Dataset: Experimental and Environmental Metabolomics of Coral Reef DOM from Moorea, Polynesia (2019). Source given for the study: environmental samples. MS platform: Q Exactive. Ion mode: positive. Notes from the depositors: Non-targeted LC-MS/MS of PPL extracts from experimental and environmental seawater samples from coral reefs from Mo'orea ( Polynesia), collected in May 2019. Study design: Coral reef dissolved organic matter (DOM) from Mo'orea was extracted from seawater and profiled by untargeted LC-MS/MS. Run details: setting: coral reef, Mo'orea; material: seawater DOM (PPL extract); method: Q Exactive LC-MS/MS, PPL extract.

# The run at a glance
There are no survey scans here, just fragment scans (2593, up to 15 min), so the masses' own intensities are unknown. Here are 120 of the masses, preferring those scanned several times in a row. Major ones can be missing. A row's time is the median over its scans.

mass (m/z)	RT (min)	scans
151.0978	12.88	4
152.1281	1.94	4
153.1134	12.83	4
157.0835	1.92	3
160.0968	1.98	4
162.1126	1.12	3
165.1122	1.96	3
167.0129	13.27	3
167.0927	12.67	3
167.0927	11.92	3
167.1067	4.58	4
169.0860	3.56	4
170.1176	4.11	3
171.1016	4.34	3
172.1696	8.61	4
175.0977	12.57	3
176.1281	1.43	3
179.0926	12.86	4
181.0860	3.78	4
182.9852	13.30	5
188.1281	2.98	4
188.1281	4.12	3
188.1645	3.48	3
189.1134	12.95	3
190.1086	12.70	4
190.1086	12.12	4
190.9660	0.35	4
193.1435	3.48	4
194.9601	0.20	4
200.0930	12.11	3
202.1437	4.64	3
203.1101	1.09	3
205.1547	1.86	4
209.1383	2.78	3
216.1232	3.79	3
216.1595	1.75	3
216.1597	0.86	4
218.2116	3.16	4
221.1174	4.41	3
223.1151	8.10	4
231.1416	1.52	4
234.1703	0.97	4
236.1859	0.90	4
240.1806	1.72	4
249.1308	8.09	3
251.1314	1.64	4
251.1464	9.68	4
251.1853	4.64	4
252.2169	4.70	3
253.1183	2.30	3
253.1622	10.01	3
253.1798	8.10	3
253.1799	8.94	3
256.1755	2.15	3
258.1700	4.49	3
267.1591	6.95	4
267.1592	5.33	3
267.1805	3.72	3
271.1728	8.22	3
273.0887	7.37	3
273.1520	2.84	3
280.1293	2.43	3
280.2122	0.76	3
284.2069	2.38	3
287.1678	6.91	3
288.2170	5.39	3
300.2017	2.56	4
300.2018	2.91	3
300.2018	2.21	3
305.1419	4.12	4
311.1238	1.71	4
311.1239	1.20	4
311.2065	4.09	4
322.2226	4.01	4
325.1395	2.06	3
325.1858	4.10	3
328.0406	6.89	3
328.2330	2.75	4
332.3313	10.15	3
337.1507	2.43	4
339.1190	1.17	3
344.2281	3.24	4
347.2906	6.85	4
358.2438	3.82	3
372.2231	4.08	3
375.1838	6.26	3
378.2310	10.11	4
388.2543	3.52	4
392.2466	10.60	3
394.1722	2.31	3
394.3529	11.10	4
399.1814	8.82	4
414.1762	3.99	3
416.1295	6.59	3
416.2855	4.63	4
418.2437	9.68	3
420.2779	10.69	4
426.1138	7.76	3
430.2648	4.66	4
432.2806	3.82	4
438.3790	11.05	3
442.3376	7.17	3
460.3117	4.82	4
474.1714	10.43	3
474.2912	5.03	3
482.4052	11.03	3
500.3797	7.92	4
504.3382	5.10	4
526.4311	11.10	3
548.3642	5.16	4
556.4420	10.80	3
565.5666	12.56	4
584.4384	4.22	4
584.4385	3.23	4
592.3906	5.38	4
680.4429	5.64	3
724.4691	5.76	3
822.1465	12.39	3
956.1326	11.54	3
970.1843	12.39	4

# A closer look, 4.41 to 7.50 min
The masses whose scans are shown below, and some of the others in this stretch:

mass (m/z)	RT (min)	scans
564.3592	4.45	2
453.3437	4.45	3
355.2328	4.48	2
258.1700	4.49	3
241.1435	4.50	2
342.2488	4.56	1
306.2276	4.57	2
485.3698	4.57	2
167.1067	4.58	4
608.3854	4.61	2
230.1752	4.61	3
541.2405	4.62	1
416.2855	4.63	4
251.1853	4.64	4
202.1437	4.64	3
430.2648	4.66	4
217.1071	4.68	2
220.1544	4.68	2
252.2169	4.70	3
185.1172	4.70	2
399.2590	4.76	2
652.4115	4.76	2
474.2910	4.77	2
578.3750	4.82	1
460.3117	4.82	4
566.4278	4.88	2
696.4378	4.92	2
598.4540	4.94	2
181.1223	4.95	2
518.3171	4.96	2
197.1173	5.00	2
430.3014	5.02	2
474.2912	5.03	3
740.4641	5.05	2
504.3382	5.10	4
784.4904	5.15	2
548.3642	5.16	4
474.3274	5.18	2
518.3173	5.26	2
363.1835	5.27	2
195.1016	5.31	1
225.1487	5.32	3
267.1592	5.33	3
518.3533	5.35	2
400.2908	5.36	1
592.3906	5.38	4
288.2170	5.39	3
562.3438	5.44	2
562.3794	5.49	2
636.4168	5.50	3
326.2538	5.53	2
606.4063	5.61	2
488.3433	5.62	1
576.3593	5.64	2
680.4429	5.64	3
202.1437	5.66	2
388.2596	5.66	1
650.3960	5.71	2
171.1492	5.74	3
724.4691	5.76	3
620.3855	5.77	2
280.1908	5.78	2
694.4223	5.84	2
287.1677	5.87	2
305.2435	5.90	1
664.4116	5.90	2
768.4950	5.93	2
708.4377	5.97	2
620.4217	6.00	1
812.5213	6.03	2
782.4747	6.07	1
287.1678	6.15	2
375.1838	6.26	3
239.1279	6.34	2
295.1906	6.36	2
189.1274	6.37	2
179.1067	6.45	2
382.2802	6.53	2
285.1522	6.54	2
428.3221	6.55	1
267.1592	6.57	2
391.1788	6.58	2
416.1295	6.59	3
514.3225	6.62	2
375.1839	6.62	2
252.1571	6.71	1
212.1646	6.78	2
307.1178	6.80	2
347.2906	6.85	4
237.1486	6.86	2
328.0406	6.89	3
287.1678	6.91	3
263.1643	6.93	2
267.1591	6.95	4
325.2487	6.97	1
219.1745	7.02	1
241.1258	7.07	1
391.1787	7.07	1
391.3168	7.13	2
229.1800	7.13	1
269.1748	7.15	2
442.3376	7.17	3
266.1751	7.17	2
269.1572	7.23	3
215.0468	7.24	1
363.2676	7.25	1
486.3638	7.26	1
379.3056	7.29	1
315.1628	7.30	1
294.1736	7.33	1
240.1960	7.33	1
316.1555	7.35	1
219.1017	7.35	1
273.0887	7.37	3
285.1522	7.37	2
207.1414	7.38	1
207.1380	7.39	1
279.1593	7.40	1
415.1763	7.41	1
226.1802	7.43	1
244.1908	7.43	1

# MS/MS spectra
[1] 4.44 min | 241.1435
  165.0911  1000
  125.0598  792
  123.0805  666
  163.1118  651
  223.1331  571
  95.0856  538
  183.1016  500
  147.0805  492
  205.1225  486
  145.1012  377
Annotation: Likely formula C13H20O4 ([M+H]+, ion C13H21O4+).
Candidates for C13H20O4 [M+H]+, with the chance of each:
14% CC(=O)CC1CCC2OC3CC2(COC3C)O1
86% not listed
Assigned peaks:
m/z 223.1331 C13H19O3+ loss of H2O
m/z 205.1225 C13H17O2+ loss of 2 H2O
m/z 183.1016 C10H15O3+ loss of C3H6O
m/z 165.0911 C10H13O2+ loss of C3H8O2
m/z 163.1118 C11H15O+ loss of C2H6O3
m/z 147.0805 C10H11O+
m/z 145.1012 C11H13+
m/z 125.0598 C7H9O2+ loss of C6H12O2
m/z 123.0805 C8H11O+ loss of C5H10O3
m/z 95.0856 C7H11+ loss of C6H10O4

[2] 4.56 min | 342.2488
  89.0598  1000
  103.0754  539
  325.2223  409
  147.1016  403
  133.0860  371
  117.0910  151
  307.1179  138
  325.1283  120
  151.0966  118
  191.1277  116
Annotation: Likely formula C15H32O7 ([M+NH4]+, ion C15H36NO7+). Likely class: Organooxygen compounds.
Assigned peaks:
m/z 325.2223 C15H33O7+ loss of NH3
m/z 151.0966 C6H15O4+ loss of C9H21NO3
m/z 147.1016 C7H15O3+
m/z 133.0860 C6H13O3+
m/z 117.0910 C6H13O2+
m/z 103.0754 C5H11O2+
m/z 89.0598 C4H9O2+

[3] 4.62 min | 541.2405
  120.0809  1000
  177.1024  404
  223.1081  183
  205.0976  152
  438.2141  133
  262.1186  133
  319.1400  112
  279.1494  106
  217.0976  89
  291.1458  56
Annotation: Likely formula C26H32N6O7 ([M+H]+, ion C26H33N6O7+). Likely class: Polypeptides.
Assigned peaks:
m/z 438.2141 C23H28N5O4+ loss of C3H5NO3
m/z 319.1400 C15H19N4O4+
m/z 291.1458 C14H19N4O3+
m/z 279.1494 C18H19N2O+
m/z 262.1186 C13H16N3O3+
m/z 223.1081 C11H15N2O3+
m/z 217.0976 C12H13N2O2+
m/z 205.0976 C11H13N2O2+
m/z 177.1024 C10H13N2O+
m/z 120.0809 C8H10N+

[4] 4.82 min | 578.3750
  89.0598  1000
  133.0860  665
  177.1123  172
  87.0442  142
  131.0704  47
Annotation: Likely formula C25H52O13 ([M+NH4]+, ion C25H56NO13+). Likely class: Organooxygen compounds.
Assigned peaks:
m/z 177.1123 C8H17O4+
m/z 133.0860 C6H13O3+
m/z 131.0704 C6H11O3+
m/z 89.0598 C4H9O2+
m/z 87.0442 C4H7O2+

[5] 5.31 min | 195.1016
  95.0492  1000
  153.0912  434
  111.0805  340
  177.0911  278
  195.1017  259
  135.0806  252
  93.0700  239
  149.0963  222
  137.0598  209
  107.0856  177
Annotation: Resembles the [M+H]+ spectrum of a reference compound (C=CCc1cc(OC)c(O)cc1C, m/z 179.1067); the precursor differs by +O. That gives C11H14O3 ([M+H]+). The scaffold is a hypothesis.
Assigned peaks:
m/z 195.1017 precursor
m/z 177.0911 C11H13O2+ loss of H2O
m/z 153.0912 C9H13O2+ loss of C2H2O
m/z 149.0963 C10H13O+ loss of CH2O2
m/z 137.0598 C8H9O2+ loss of C3H6O
m/z 135.0806 C9H11O+ loss of C2H4O2
m/z 111.0805 C7H11O+ loss of C4H4O2
m/z 107.0856 C8H11+ loss of C3H4O3
m/z 95.0492 C6H7O+ loss of C5H8O2
m/z 93.0700 C7H9+ loss of C4H6O3

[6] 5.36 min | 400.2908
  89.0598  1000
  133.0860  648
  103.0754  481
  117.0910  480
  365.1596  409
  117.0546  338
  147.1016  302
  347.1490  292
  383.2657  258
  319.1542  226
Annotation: Likely formula C18H38O8 ([M+NH4]+, ion C18H42NO8+). Likely class: Organooxygen compounds.
Candidates for C18H38O8 [M+NH4]+, with the chance of each:
6% CC(CO)OCC(C)OCC(C)OCC(C)OCCOCCOCCO (in silico)
4% OCCCOCCCOCCCOCCCOCCOCCOCCO (in silico)
90% not listed
Assigned peaks:
m/z 147.1016 C7H15O3+
m/z 133.0860 C6H13O3+
m/z 117.0910 C6H13O2+
m/z 117.0546 C5H9O3+
m/z 103.0754 C5H11O2+
m/z 89.0598 C4H9O2+

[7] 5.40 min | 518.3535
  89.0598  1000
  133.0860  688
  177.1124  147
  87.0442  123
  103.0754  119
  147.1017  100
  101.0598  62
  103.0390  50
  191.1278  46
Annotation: Likely formula C23H48O11 ([M+NH4]+, ion C23H52NO11+). Likely class: Organooxygen compounds.
Assigned peaks:
m/z 191.1278 C9H19O4+
m/z 177.1124 C8H17O4+
m/z 147.1017 C7H15O3+
m/z 133.0860 C6H13O3+
m/z 103.0754 C5H11O2+
m/z 103.0390 C4H7O3+
m/z 101.0598 C5H9O2+
m/z 89.0598 C4H9O2+
m/z 87.0442 C4H7O2+

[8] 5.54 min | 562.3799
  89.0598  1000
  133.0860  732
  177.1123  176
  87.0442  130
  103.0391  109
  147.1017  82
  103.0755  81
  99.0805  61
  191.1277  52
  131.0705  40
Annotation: Likely formula C25H52O12 ([M+NH4]+, ion C25H56NO12+). Likely class: Organooxygen compounds.
Candidates for C25H52O12 [M+NH4]+, with the chance of each:
6% CC(C)OCCOCCOCCOCCOCCOCCOCCOCCOCCOCCOCCO
5% CCOCCOCCOCCOCCOCCOCCOCCOCCOCCOCCOCCOC
4% CC(COCCOCCOCCOCCOCCO)OCC(C)OCC(C)OCCOCCOCCO (in silico)
85% not listed
Assigned peaks:
m/z 191.1277 C9H19O4+
m/z 177.1123 C8H17O4+
m/z 147.1017 C7H15O3+
m/z 133.0860 C6H13O3+
m/z 131.0705 C6H11O3+
m/z 103.0755 C5H11O2+
m/z 103.0391 C4H7O3+
m/z 99.0805 C6H11O+
m/z 89.0598 C4H9O2+
m/z 87.0442 C4H7O2+

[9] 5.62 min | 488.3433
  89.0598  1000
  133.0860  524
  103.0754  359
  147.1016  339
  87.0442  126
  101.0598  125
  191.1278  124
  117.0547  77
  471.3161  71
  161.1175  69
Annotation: Likely formula C22H46O10 ([M+NH4]+, ion C22H50NO10+). Likely class: Organooxygen compounds.
Assigned peaks:
m/z 471.3161 C22H47O10+ loss of NH3
m/z 191.1278 C9H19O4+
m/z 161.1175 C8H17O3+
m/z 147.1016 C7H15O3+
m/z 133.0860 C6H13O3+
m/z 117.0547 C5H9O3+
m/z 103.0754 C5H11O2+
m/z 101.0598 C5H9O2+
m/z 89.0598 C4H9O2+
m/z 87.0442 C4H7O2+

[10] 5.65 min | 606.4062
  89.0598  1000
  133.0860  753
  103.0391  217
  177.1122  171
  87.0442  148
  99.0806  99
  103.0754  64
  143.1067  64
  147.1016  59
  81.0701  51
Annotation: Likely formula C27H56O13 ([M+NH4]+, ion C27H60NO13+). Likely class: Organooxygen compounds.
Assigned peaks:
m/z 177.1122 C8H17O4+
m/z 147.1016 C7H15O3+
m/z 143.1067 C8H15O2+
m/z 133.0860 C6H13O3+
m/z 103.0754 C5H11O2+
m/z 103.0391 C4H7O3+
m/z 99.0806 C6H11O+
m/z 89.0598 C4H9O2+
m/z 87.0442 C4H7O2+
m/z 81.0701 C6H9+

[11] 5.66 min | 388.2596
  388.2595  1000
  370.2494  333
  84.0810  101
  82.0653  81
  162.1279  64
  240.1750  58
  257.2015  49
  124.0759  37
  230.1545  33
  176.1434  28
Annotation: Composition C22H34N3O3+; not identified further.
Assigned peaks:
m/z 388.2595 precursor
m/z 370.2494 C22H32N3O2+ loss of H2O
m/z 257.2015 C17H25N2+ loss of C5H9NO3
m/z 240.1750 C17H22N+ loss of C5H12N2O3
m/z 230.1545 C15H20NO+ loss of C7H14N2O2
m/z 176.1434 C12H18N+
m/z 162.1279 C11H16N+
m/z 124.0759 C7H10NO+
m/z 84.0810 C5H10N+
m/z 82.0653 C5H8N+

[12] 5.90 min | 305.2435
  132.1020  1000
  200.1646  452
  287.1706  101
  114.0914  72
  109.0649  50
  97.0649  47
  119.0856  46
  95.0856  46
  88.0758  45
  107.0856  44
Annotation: Likely formula C15H32N2O4 ([M+H]+, ion C15H33N2O4+).
Assigned peaks:
m/z 200.1646 C11H22NO2+ loss of C4H11NO2
m/z 132.1020 C6H14NO2+ loss of C9H19NO2
m/z 119.0856 C9H11+
m/z 114.0914 C6H12NO+ loss of C9H21NO3
m/z 109.0649 C7H9O+
m/z 107.0856 C8H11+
m/z 97.0649 C6H9O+
m/z 95.0856 C7H11+
m/z 88.0758 C4H10NO+

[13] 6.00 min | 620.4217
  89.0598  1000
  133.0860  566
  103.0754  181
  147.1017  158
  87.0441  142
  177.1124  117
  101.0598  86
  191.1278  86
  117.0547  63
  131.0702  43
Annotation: Likely formula C28H58O13 ([M+NH4]+, ion C28H62NO13+). Likely class: Organooxygen compounds.
Assigned peaks:
m/z 191.1278 C9H19O4+
m/z 177.1124 C8H17O4+
m/z 147.1017 C7H15O3+
m/z 133.0860 C6H13O3+
m/z 131.0702 C6H11O3+
m/z 117.0547 C5H9O3+
m/z 103.0754 C5H11O2+
m/z 101.0598 C5H9O2+
m/z 89.0598 C4H9O2+
m/z 87.0441 C4H7O2+

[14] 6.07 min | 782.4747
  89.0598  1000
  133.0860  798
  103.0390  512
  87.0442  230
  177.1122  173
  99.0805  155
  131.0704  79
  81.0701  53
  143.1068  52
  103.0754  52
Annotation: Likely formula C34H68O18 ([M+NH4]+, ion C34H72NO18+).
Assigned peaks:
m/z 177.1122 C8H17O4+
m/z 143.1068 C8H15O2+
m/z 133.0860 C6H13O3+
m/z 131.0704 C6H11O3+
m/z 103.0754 C5H11O2+
m/z 103.0390 C4H7O3+
m/z 99.0805 C6H11O+
m/z 89.0598 C4H9O2+
m/z 87.0442 C4H7O2+
m/z 81.0701 C6H9+

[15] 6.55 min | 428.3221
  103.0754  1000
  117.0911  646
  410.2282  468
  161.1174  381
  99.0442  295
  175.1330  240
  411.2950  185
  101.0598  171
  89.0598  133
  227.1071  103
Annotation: Likely formula C20H42O8 ([M+NH4]+, ion C20H46NO8+).
Assigned peaks:
m/z 411.2950 C20H43O8+ loss of NH3
m/z 175.1330 C9H19O3+
m/z 161.1174 C8H17O3+
m/z 117.0911 C6H13O2+
m/z 103.0754 C5H11O2+
m/z 101.0598 C5H9O2+
m/z 99.0442 C5H7O2+
m/z 89.0598 C4H9O2+

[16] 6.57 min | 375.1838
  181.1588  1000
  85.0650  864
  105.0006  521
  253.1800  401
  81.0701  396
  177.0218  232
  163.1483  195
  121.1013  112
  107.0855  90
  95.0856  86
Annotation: Candidate ion formulas, none certain: C18H31O6S+, score 0.55. Assuming C18H31O6S+: fragments: 253.1800 C15H25O3+, 181.1588 C12H21O+, 177.0218 C6H9O4S+, 163.1483 C12H19+, 121.1013 C9H13+, 107.0855 C8H11+, 105.0006 C3H5O2S+, 95.0856 C7H11+, 85.0650 C5H9O+, 81.0701 C6H9+. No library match.

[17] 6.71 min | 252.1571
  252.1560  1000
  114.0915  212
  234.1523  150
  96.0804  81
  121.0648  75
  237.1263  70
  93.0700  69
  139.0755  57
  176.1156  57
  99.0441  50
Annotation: Likely formula C12H23NO3 ([M+Na]+, ion C12H23NNaO3+). Likely class: Fatty Acyls. Another ion of the same compound would help confirm this.
Assigned peaks:
m/z 252.1560 precursor
m/z 139.0755 C8H11O2+
m/z 121.0648 C8H9O+
m/z 114.0915 C6H12NO+ loss of C6H11NaO2
m/z 99.0441 C5H7O2+ loss of C7H16NNaO
m/z 96.0804 C6H10N+ loss of C6H13NaO3
m/z 93.0700 C7H9+

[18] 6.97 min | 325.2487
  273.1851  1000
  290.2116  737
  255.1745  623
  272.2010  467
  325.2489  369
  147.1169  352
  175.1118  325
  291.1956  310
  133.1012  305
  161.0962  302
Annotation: Likely formula C18H32N2O3 ([M+H]+, ion C18H33N2O3+). A better scan would help confirm this.
Assigned peaks:
m/z 325.2489 precursor
m/z 290.2116 C18H28NO2+ loss of H2O + NH3
m/z 272.2010 C18H26NO+ loss of 2 H2O + NH3
m/z 175.1118 C12H15O+
m/z 161.0962 C11H13O+
m/z 147.1169 C11H15+ loss of C7H18N2O3
m/z 133.1012 C10H13+ loss of C8H20N2O3

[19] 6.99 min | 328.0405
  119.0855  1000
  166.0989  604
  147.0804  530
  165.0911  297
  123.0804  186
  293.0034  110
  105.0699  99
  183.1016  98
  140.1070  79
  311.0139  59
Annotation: Precursor loses H2O + NH3 to 293.0034. Small ions: 123.0804 C8H11O+, 119.0855 C9H11+, 105.0699 C8H9+. Candidate ion formulas, none certain: C14H15ClNO4S+, score 0.42. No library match.

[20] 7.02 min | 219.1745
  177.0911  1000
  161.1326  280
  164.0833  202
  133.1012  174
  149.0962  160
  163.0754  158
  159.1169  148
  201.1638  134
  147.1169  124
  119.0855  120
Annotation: Composition C15H23O+; not identified further.
Assigned peaks:
m/z 201.1638 C15H21+ loss of H2O
m/z 161.1326 C12H17+ loss of C3H6O
m/z 159.1169 C12H15+ loss of C3H8O
m/z 149.0962 C10H13O+ loss of C5H10
m/z 147.1169 C11H15+ loss of C4H8O
m/z 133.1012 C10H13+ loss of C5H10O
m/z 119.0855 C9H11+ loss of C6H12O

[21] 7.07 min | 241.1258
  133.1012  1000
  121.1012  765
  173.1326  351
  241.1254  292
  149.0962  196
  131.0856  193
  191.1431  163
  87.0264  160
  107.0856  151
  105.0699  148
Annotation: Composition C13H21O2S+; not identified further.
Assigned peaks:
m/z 241.1254 precursor
m/z 191.1431 C13H19O+ loss of H2OS
m/z 173.1326 C13H17+
m/z 149.0962 C10H13O+ loss of C3H8OS
m/z 133.1012 C10H13+ loss of C3H8O2S
m/z 131.0856 C10H11+
m/z 121.1012 C9H13+ loss of C4H8O2S
m/z 107.0856 C8H11+ loss of C5H10O2S
m/z 105.0699 C8H9+ loss of C5H12O2S
m/z 87.0264 C4H7S+ loss of C9H14O2

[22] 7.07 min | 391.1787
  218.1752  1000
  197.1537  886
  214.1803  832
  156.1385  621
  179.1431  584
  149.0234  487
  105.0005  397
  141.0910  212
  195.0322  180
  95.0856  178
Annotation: Small ions: 156.1385 C9H18NO+, 141.0910 C8H13O2+, 95.0856 C7H11+. No formula scored well. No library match.

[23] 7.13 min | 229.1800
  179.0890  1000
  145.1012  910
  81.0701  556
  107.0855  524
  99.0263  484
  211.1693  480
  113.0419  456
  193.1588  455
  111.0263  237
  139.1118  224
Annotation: Likely formula C13H24O3 ([M+H]+, ion C13H25O3+).
Assigned peaks:
m/z 211.1693 C13H23O2+ loss of H2O
m/z 193.1588 C13H21O+ loss of 2 H2O
m/z 145.1012 C11H13+
m/z 139.1118 C9H15O+ loss of C4H10O2
m/z 107.0855 C8H11+
m/z 81.0701 C6H9+ loss of C7H16O3

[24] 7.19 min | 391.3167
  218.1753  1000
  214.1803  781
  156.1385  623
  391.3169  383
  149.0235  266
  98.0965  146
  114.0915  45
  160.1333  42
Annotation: Ion formula probably C20H43N2O5+. Another ion of the same compound would help confirm this.
Assigned peaks:
m/z 391.3169 precursor
m/z 218.1753 C11H24NO3+ loss of C9H19NO2
m/z 214.1803 C12H24NO2+ loss of C8H19NO3
m/z 160.1333 C8H18NO2+
m/z 156.1385 C9H18NO+
m/z 114.0915 C6H12NO+
m/z 98.0965 C6H12N+

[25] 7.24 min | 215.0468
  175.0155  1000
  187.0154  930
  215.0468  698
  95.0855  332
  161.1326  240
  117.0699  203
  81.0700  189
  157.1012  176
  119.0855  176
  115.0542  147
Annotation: Likely formula C9H11O4P ([M+H]+, ion C9H12O4P+).
Assigned peaks:
m/z 215.0468 precursor
m/z 187.0154 C7H8O4P+ loss of C2H4
m/z 175.0155 C6H8O4P+ loss of C3H4
m/z 119.0855 C9H11+ loss of HO4P
m/z 117.0699 C9H9+ loss of H3PO4
m/z 115.0542 C9H7+
m/z 95.0855 C7H11+ loss of C2HO4P
m/z 81.0700 C6H9+ loss of C3H3O4P

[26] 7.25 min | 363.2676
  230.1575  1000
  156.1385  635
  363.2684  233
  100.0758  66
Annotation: Small ions: 156.1385 C9H18NO+, 100.0758 C5H10NO+. Candidate ion formulas, none certain: C18H39N2O3S+, score 0.10. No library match.

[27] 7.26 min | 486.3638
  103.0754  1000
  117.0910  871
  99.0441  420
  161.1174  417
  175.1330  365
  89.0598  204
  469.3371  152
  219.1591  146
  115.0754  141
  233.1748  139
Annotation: Likely formula C23H48O9 ([M+NH4]+, ion C23H52NO9+).
Candidates for C23H48O9 [M+NH4]+, with the chance of each:
6% CC(O)COC(C)COC(C)COC(C)COC(C)COC(C)COC(C)COCCO (in silico)
5% CC(CO)OCC(C)OCC(C)OCC(C)OCC(C)OCC(C)OCC(C)OCCO (in silico)
89% not listed
Assigned peaks:
m/z 469.3371 C23H49O9+ loss of NH3
m/z 233.1748 C12H25O4+
m/z 219.1591 C11H23O4+
m/z 175.1330 C9H19O3+
m/z 161.1174 C8H17O3+
m/z 117.0910 C6H13O2+
m/z 115.0754 C6H11O2+
m/z 103.0754 C5H11O2+
m/z 99.0441 C5H7O2+
m/z 89.0598 C4H9O2+

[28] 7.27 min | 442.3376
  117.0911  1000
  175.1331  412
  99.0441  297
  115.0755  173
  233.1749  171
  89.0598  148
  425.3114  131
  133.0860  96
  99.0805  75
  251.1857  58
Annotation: Likely PPG (7), CC(O)COC(C)COC(C)COC(C)COC(C)COC(C)COC(C)CO or a close isomer (C21H44O8, [M+NH4]+). Likely class: Organooxygen compounds.
Candidates for C21H44O8 [M+NH4]+, with the chance of each:
43% PPG (7), CC(O)COC(C)COC(C)COC(C)COC(C)COC(C)COC(C)CO
10% OCCCOCCCOCCCOCCCOCCCOCCCOCCCO
7% CC(O)COCC(C)OCC(C)OCC(C)OCC(C)OCC(C)OCC(C)O
40% not listed
Assigned peaks:
m/z 425.3114 C21H45O8+ loss of NH3
m/z 251.1857 C12H27O5+ loss of C9H21NO3
m/z 233.1749 C12H25O4+
m/z 175.1331 C9H19O3+
m/z 133.0860 C6H13O3+
m/z 117.0911 C6H13O2+
m/z 115.0755 C6H11O2+
m/z 99.0805 C6H11O+
m/z 99.0441 C5H7O2+
m/z 89.0598 C4H9O2+

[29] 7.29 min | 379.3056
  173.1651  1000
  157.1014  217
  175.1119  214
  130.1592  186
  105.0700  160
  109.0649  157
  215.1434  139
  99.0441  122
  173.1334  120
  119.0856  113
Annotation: Ion formula probably C20H43O6+. This spectrum alone may not be enough to confirm it. Some main peaks are unassigned, so the spectrum may be mixed.

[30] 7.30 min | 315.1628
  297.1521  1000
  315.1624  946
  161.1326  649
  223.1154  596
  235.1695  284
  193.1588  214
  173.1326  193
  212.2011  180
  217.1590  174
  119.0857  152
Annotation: Likely formula C16H26O4S ([M+H]+, ion C16H27O4S+).
Assigned peaks:
m/z 315.1624 precursor
m/z 297.1521 C16H25O3S+ loss of H2O
m/z 235.1695 C15H23O2+ loss of CH4O2S
m/z 223.1154 C13H19OS+ loss of C3H8O3
m/z 217.1590 C15H21O+
m/z 193.1588 C13H21O+ loss of C3H6O3S
m/z 173.1326 C13H17+
m/z 161.1326 C12H17+ loss of C4H10O4S
m/z 119.0857 C9H11+ loss of C7H16O4S

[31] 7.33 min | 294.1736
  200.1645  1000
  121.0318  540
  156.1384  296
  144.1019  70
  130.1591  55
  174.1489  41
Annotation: Likely formula C13H27NO4S ([M+H]+, ion C13H28NO4S+).
Assigned peaks:
m/z 200.1645 C11H22NO2+ loss of C2H6O2S
m/z 174.1489 C9H20NO2+ loss of C4H8O2S
m/z 156.1384 C9H18NO+ loss of C4H10O3S
m/z 144.1019 C7H14NO2+ loss of C6H14O2S
m/z 130.1591 C8H20N+ loss of C5H8O4S
m/z 121.0318 C4H9O2S+ loss of C9H19NO2

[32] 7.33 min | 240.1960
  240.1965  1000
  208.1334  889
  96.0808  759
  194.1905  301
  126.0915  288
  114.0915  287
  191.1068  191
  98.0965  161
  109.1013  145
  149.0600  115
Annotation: Composition C14H26NO2+; not identified further.
Assigned peaks:
m/z 240.1965 precursor
m/z 194.1905 C13H24N+ loss of CH2O2
m/z 126.0915 C7H12NO+ loss of C7H14O
m/z 114.0915 C6H12NO+ loss of C8H14O
m/z 109.1013 C8H13+ loss of C6H13NO2
m/z 98.0965 C6H12N+ loss of C8H14O2
m/z 96.0808 C6H10N+ loss of C8H16O2

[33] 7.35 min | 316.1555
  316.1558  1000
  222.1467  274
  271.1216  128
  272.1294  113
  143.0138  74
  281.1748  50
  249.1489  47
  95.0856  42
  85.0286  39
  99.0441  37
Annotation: Appears at about the same time as scan 31, and the two masses fit one molecule, C13H27NO4S, as [M+H]+ there and [M+Na]+ here. The ion is then C13H27NNaO4S+.
Assigned peaks:
m/z 316.1558 precursor
m/z 272.1294 C11H23NNaO3S+ loss of C2H4O
m/z 222.1467 C11H21NNaO2+ loss of C2H6O2S
m/z 99.0441 C5H7O2+
m/z 95.0856 C7H11+
m/z 85.0286 C4H5O2+

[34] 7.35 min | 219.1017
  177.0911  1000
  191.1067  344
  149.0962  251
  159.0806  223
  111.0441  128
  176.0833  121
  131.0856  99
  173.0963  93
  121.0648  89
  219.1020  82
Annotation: Composition C13H15O3+; not identified further.
Assigned peaks:
m/z 219.1020 precursor
m/z 191.1067 C12H15O2+ loss of CO
m/z 177.0911 C11H13O2+ loss of C2H2O
m/z 176.0833 C11H12O2+•
m/z 173.0963 C12H13O+ loss of CH2O2
m/z 159.0806 C11H11O+ loss of C2H4O2
m/z 149.0962 C10H13O+ loss of C3H2O2
m/z 131.0856 C10H11+ loss of C3H4O3
m/z 121.0648 C8H9O+ loss of C5H6O2
m/z 111.0441 C6H7O2+ loss of C7H8O

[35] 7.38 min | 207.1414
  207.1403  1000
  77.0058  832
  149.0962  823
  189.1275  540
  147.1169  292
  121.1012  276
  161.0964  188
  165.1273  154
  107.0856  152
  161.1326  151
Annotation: Composition C10H23O2S+; not identified further. Another ion of the same compound would help confirm this.

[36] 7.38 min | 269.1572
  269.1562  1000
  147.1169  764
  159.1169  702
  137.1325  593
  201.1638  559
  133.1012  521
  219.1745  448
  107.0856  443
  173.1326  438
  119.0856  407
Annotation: Likely formula C15H24O2S ([M+H]+, ion C15H25O2S+).
Assigned peaks:
m/z 269.1562 precursor
m/z 219.1745 C15H23O+ loss of H2OS
m/z 201.1638 C15H21+
m/z 173.1326 C13H17+
m/z 159.1169 C12H15+
m/z 147.1169 C11H15+ loss of C4H10O2S
m/z 137.1325 C10H17+ loss of C5H8O2S
m/z 133.1012 C10H13+ loss of C5H12O2S
m/z 119.0856 C9H11+ loss of C6H14O2S
m/z 107.0856 C8H11+ loss of C7H14O2S

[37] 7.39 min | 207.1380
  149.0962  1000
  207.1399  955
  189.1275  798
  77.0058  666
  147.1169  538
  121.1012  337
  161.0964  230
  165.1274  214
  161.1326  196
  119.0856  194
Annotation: Precursor loses H2O to 189.1275, C2H2O to 165.1274, C2H6O to 161.0964, C2H4O2 to 147.1169. Small ions: 165.1274 C11H17O+, 161.1326 C12H17+, 149.0962 C10H13O+, 147.1169 C11H15+, 121.1012 C9H13+, 119.0856 C9H11+. No formula scored well. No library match.

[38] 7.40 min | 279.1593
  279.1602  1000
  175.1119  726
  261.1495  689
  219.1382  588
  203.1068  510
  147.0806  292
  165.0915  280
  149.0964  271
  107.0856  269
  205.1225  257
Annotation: Level 3: related to the [M+H-H2O]+ ion of artemisinin, CC1CCC2C(C)C(=O)OC3OC4(C)CCC1C32OO4, with +CH2 (+14.0157 Da). Ion formula C16H23O4+. The scaffold is a hypothesis.
Assigned peaks:
m/z 279.1602 precursor
m/z 261.1495 C16H21O3+ loss of H2O
m/z 219.1382 C14H19O2+ loss of C2H4O2
m/z 205.1225 C13H17O2+ loss of C3H6O2
m/z 203.1068 C13H15O2+ loss of C3H8O2
m/z 175.1119 C12H15O+ loss of C4H8O3
m/z 165.0915 C10H13O2+ loss of C6H10O2
m/z 149.0964 C10H13O+ loss of C6H10O3
m/z 147.0806 C10H11O+ loss of C6H12O3
m/z 107.0856 C8H11+ loss of C8H12O4

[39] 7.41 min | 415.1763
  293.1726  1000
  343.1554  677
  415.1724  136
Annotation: Ion formula probably C23H27O7+. May be an in-source fragment.

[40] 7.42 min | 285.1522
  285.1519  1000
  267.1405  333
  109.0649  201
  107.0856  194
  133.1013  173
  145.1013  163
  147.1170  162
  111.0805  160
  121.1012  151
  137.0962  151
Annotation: Likely formula C15H24O3S ([M+H]+, ion C15H25O3S+).
Assigned peaks:
m/z 285.1519 precursor
m/z 147.1170 C11H15+ loss of C4H10O3S
m/z 145.1013 C11H13+
m/z 137.0962 C9H13O+ loss of C6H12O2S
m/z 133.1013 C10H13+ loss of C5H12O3S
m/z 121.1012 C9H13+ loss of C6H12O3S
m/z 111.0805 C7H11O+ loss of C8H14O2S
m/z 109.0649 C7H9O+ loss of C8H16O2S
m/z 107.0856 C8H11+ loss of C7H14O3S

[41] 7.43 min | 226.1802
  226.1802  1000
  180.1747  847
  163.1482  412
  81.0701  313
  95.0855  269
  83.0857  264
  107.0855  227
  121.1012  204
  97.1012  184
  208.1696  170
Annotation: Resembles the [M+H-H2O]+ spectrum of Brassylic acid (O=C(O)CCCCCCCCCCCC(=O)O, m/z 227.1642); the precursor differs by +HN -O. Ion formula C13H24NO2+. Reads as O replaced by NH (such as acid to amide). The scaffold is a hypothesis.
Assigned peaks:
m/z 226.1802 precursor
m/z 208.1696 C13H22NO+ loss of H2O
m/z 180.1747 C12H22N+ loss of CH2O2
m/z 163.1482 C12H19+ loss of CH5NO2
m/z 121.1012 C9H13+ loss of C4H11NO2
m/z 107.0855 C8H11+ loss of C5H13NO2
m/z 97.1012 C7H13+ loss of C6H11NO2
m/z 95.0855 C7H11+ loss of C6H13NO2
m/z 83.0857 C6H11+ loss of C7H13NO2
m/z 81.0701 C6H9+ loss of C7H15NO2

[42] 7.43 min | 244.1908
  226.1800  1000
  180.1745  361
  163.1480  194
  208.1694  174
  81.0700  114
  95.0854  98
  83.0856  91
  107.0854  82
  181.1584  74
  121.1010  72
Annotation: Likely formula C13H25NO3 ([M+H]+, ion C13H26NO3+). Likely class: Fatty Acyls.
Candidates for C13H25NO3 [M+H]+, with the chance of each:
21% 13-amino-13-oxotridecanoic acid, NC(=O)CCCCCCCCCCCC(=O)O (in silico)
79% not listed
Assigned peaks:
m/z 226.1800 C13H24NO2+ loss of H2O
m/z 208.1694 C13H22NO+ loss of 2 H2O
m/z 181.1584 C12H21O+ loss of CH5NO2
m/z 180.1745 C12H22N+ loss of CH2O2 + H2O
m/z 163.1480 C12H19+
m/z 121.1010 C9H13+
m/z 107.0854 C8H11+
m/z 95.0854 C7H11+ loss of C6H15NO3
m/z 83.0856 C6H11+ loss of C7H15NO3
m/z 81.0700 C6H9+ loss of C7H17NO3

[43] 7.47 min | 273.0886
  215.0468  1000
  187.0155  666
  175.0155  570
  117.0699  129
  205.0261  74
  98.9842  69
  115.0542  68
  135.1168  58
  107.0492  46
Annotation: Ion formula probably C12H18O5P+.
Assigned peaks:
m/z 215.0468 C9H12O4P+ loss of C3H6O
m/z 205.0261 C7H10O5P+ loss of C5H8
m/z 187.0155 C7H8O4P+ loss of C5H10O
m/z 175.0155 C6H8O4P+ loss of C6H10O
m/z 135.1168 C10H15+ loss of C2H3O5P
m/z 117.0699 C9H9+ loss of C3H9O5P
m/z 115.0542 C9H7+
m/z 107.0492 C7H7O+ loss of C5H11O4P
m/z 98.9842 H4O4P+ loss of C12H14O

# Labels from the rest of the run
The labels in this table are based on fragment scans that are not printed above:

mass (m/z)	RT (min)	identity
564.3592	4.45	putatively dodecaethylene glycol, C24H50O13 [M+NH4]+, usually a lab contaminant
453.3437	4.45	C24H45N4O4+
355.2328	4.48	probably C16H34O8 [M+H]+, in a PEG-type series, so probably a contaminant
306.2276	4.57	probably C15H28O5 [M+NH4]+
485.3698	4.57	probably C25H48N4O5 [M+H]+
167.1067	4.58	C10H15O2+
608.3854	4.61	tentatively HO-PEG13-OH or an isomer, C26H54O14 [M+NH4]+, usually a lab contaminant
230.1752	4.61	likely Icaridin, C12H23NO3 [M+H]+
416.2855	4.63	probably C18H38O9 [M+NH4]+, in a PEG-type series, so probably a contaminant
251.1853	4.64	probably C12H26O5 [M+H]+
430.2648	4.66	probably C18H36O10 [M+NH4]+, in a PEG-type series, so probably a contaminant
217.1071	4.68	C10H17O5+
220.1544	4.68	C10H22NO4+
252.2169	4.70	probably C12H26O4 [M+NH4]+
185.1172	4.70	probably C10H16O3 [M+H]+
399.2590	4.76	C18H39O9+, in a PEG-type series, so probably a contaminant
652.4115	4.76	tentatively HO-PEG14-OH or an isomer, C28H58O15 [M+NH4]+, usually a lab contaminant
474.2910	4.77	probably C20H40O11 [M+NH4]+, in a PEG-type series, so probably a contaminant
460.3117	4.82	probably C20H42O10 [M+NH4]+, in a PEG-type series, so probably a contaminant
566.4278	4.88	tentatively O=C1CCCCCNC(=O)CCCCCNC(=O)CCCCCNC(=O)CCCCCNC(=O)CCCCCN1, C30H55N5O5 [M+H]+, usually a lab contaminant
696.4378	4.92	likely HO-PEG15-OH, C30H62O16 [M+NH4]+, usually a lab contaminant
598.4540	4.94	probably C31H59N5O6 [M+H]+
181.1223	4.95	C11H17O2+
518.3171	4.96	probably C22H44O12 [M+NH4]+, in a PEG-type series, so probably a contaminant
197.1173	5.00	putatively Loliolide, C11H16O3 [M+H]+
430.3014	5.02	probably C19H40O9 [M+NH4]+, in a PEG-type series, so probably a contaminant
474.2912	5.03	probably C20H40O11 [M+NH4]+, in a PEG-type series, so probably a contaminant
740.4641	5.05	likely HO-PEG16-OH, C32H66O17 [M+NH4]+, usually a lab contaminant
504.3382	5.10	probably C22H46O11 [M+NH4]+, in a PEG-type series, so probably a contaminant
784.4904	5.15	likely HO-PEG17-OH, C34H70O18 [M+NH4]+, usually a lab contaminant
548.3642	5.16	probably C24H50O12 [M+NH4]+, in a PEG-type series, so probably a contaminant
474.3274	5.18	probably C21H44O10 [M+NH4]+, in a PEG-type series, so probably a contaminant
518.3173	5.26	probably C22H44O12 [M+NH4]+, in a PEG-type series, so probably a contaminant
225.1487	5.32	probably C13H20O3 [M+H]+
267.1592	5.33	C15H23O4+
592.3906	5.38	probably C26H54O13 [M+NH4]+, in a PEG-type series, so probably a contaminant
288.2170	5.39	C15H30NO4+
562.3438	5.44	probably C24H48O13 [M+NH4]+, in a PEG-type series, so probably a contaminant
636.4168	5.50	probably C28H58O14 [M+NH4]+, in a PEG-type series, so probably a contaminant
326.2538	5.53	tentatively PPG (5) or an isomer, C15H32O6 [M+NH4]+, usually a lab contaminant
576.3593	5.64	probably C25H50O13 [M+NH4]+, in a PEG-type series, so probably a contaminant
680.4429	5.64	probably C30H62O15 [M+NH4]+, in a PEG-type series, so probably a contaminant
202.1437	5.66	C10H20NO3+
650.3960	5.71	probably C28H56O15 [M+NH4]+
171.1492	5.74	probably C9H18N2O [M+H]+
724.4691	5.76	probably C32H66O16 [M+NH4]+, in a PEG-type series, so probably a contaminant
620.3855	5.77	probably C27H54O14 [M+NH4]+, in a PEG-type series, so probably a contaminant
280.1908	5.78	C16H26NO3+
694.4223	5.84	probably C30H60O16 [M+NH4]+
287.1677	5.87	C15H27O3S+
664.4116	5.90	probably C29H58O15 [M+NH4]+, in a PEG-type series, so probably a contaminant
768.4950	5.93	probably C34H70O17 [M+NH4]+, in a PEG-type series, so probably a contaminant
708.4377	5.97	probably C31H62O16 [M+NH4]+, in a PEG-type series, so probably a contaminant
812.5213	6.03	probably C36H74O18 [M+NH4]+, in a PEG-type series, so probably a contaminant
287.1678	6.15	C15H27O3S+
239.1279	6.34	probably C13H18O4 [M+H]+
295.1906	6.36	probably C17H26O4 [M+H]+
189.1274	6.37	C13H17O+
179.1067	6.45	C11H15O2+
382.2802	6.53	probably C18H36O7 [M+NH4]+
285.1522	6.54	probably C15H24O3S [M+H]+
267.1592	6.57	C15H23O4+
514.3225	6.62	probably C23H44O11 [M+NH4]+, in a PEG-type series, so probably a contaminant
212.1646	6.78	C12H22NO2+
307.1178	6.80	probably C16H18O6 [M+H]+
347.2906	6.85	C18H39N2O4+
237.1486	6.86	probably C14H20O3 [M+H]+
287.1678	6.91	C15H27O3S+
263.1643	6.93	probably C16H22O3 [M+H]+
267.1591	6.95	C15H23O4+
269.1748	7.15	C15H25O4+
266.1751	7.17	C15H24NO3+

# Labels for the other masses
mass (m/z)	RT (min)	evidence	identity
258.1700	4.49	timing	probably [M+NH4]+ of the molecule that gives 241.1435 (C13H20O4)
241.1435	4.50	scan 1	probably C13H20O4 [M+H]+
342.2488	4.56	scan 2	probably C15H32O7 [M+NH4]+, in a PEG-type series, so probably a contaminant
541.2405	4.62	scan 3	probably C26H32N6O7 [M+H]+
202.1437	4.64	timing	probably [M+NH4]+ of the molecule that gives 185.1172 (C10H16O3)
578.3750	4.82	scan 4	probably C25H52O13 [M+NH4]+, in a PEG-type series, so probably a contaminant
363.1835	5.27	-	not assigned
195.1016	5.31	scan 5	probably C11H14O3 [M+H]+
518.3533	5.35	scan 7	probably C23H48O11 [M+NH4]+, in a PEG-type series, so probably a contaminant
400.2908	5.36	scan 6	probably C18H38O8 [M+NH4]+
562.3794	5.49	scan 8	probably C25H52O12 [M+NH4]+, in a PEG-type series, so probably a contaminant
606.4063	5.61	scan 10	probably C27H56O13 [M+NH4]+, in a PEG-type series, so probably a contaminant
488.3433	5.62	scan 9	probably C22H46O10 [M+NH4]+
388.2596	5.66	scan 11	C22H34N3O3+
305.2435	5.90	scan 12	probably C15H32N2O4 [M+H]+
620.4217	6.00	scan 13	probably C28H58O13 [M+NH4]+
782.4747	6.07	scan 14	probably C34H68O18 [M+NH4]+
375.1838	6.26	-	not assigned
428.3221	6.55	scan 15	probably C20H42O8 [M+NH4]+
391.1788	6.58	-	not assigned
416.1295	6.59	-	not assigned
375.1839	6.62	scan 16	not assigned
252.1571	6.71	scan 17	probably C12H23NO3 [M+Na]+
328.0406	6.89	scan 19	not assigned
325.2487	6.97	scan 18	probably C18H32N2O3 [M+H]+
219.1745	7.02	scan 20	C15H23O+
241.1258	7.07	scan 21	C13H21O2S+
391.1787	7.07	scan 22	not assigned
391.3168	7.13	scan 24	tentatively C20H43N2O5+
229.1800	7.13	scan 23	probably C13H24O3 [M+H]+
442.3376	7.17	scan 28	likely PPG (7) or an isomer, C21H44O8 [M+NH4]+, usually a lab contaminant
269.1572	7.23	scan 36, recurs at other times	probably C15H24O2S [M+H]+ (perhaps background, or a peak's tail)
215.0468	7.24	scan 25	probably C9H11O4P [M+H]+
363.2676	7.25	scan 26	not assigned
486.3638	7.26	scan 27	probably C23H48O9 [M+NH4]+
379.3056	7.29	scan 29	tentatively C20H43O6+ (the spectrum may be mixed)
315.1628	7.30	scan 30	probably C16H26O4S [M+H]+
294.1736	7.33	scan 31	probably C13H27NO4S [M+H]+
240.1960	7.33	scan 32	C14H26NO2+
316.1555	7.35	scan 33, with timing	probably [M+Na]+ of the molecule that gives 294.1736 (C13H27NO4S)
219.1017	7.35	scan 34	C13H15O3+
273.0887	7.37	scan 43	tentatively C12H18O5P+
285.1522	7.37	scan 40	probably C15H24O3S [M+H]+
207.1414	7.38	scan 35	probably C10H23O2S+
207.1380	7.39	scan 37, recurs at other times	not assigned (perhaps background, or a peak's tail)
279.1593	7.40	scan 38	C16H23O4+
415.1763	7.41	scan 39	tentatively C23H27O7+
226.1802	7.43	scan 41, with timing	probably [M+H-H2O]+ of the molecule that gives 244.1908 (C13H25NO3)
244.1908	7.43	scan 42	probably C13H25NO3 [M+H]+

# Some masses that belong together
- At 4.50 min, 2 masses probably come from one molecule, C13H20O4: 241.1435 [M+H]+ and 258.1700 [M+NH4]+.
- At 4.70 min, 2 masses probably come from one molecule, C10H16O3: 185.1172 [M+H]+ and 202.1437 [M+NH4]+.
- At 7.33 min, 2 masses probably come from one molecule, C13H27NO4S: 294.1736 [M+H]+ and 316.1555 [M+Na]+.
- At 7.43 min, 2 masses probably come from one molecule, C13H25NO3: 244.1908 [M+H]+ and 226.1802 [M+H-H2O]+.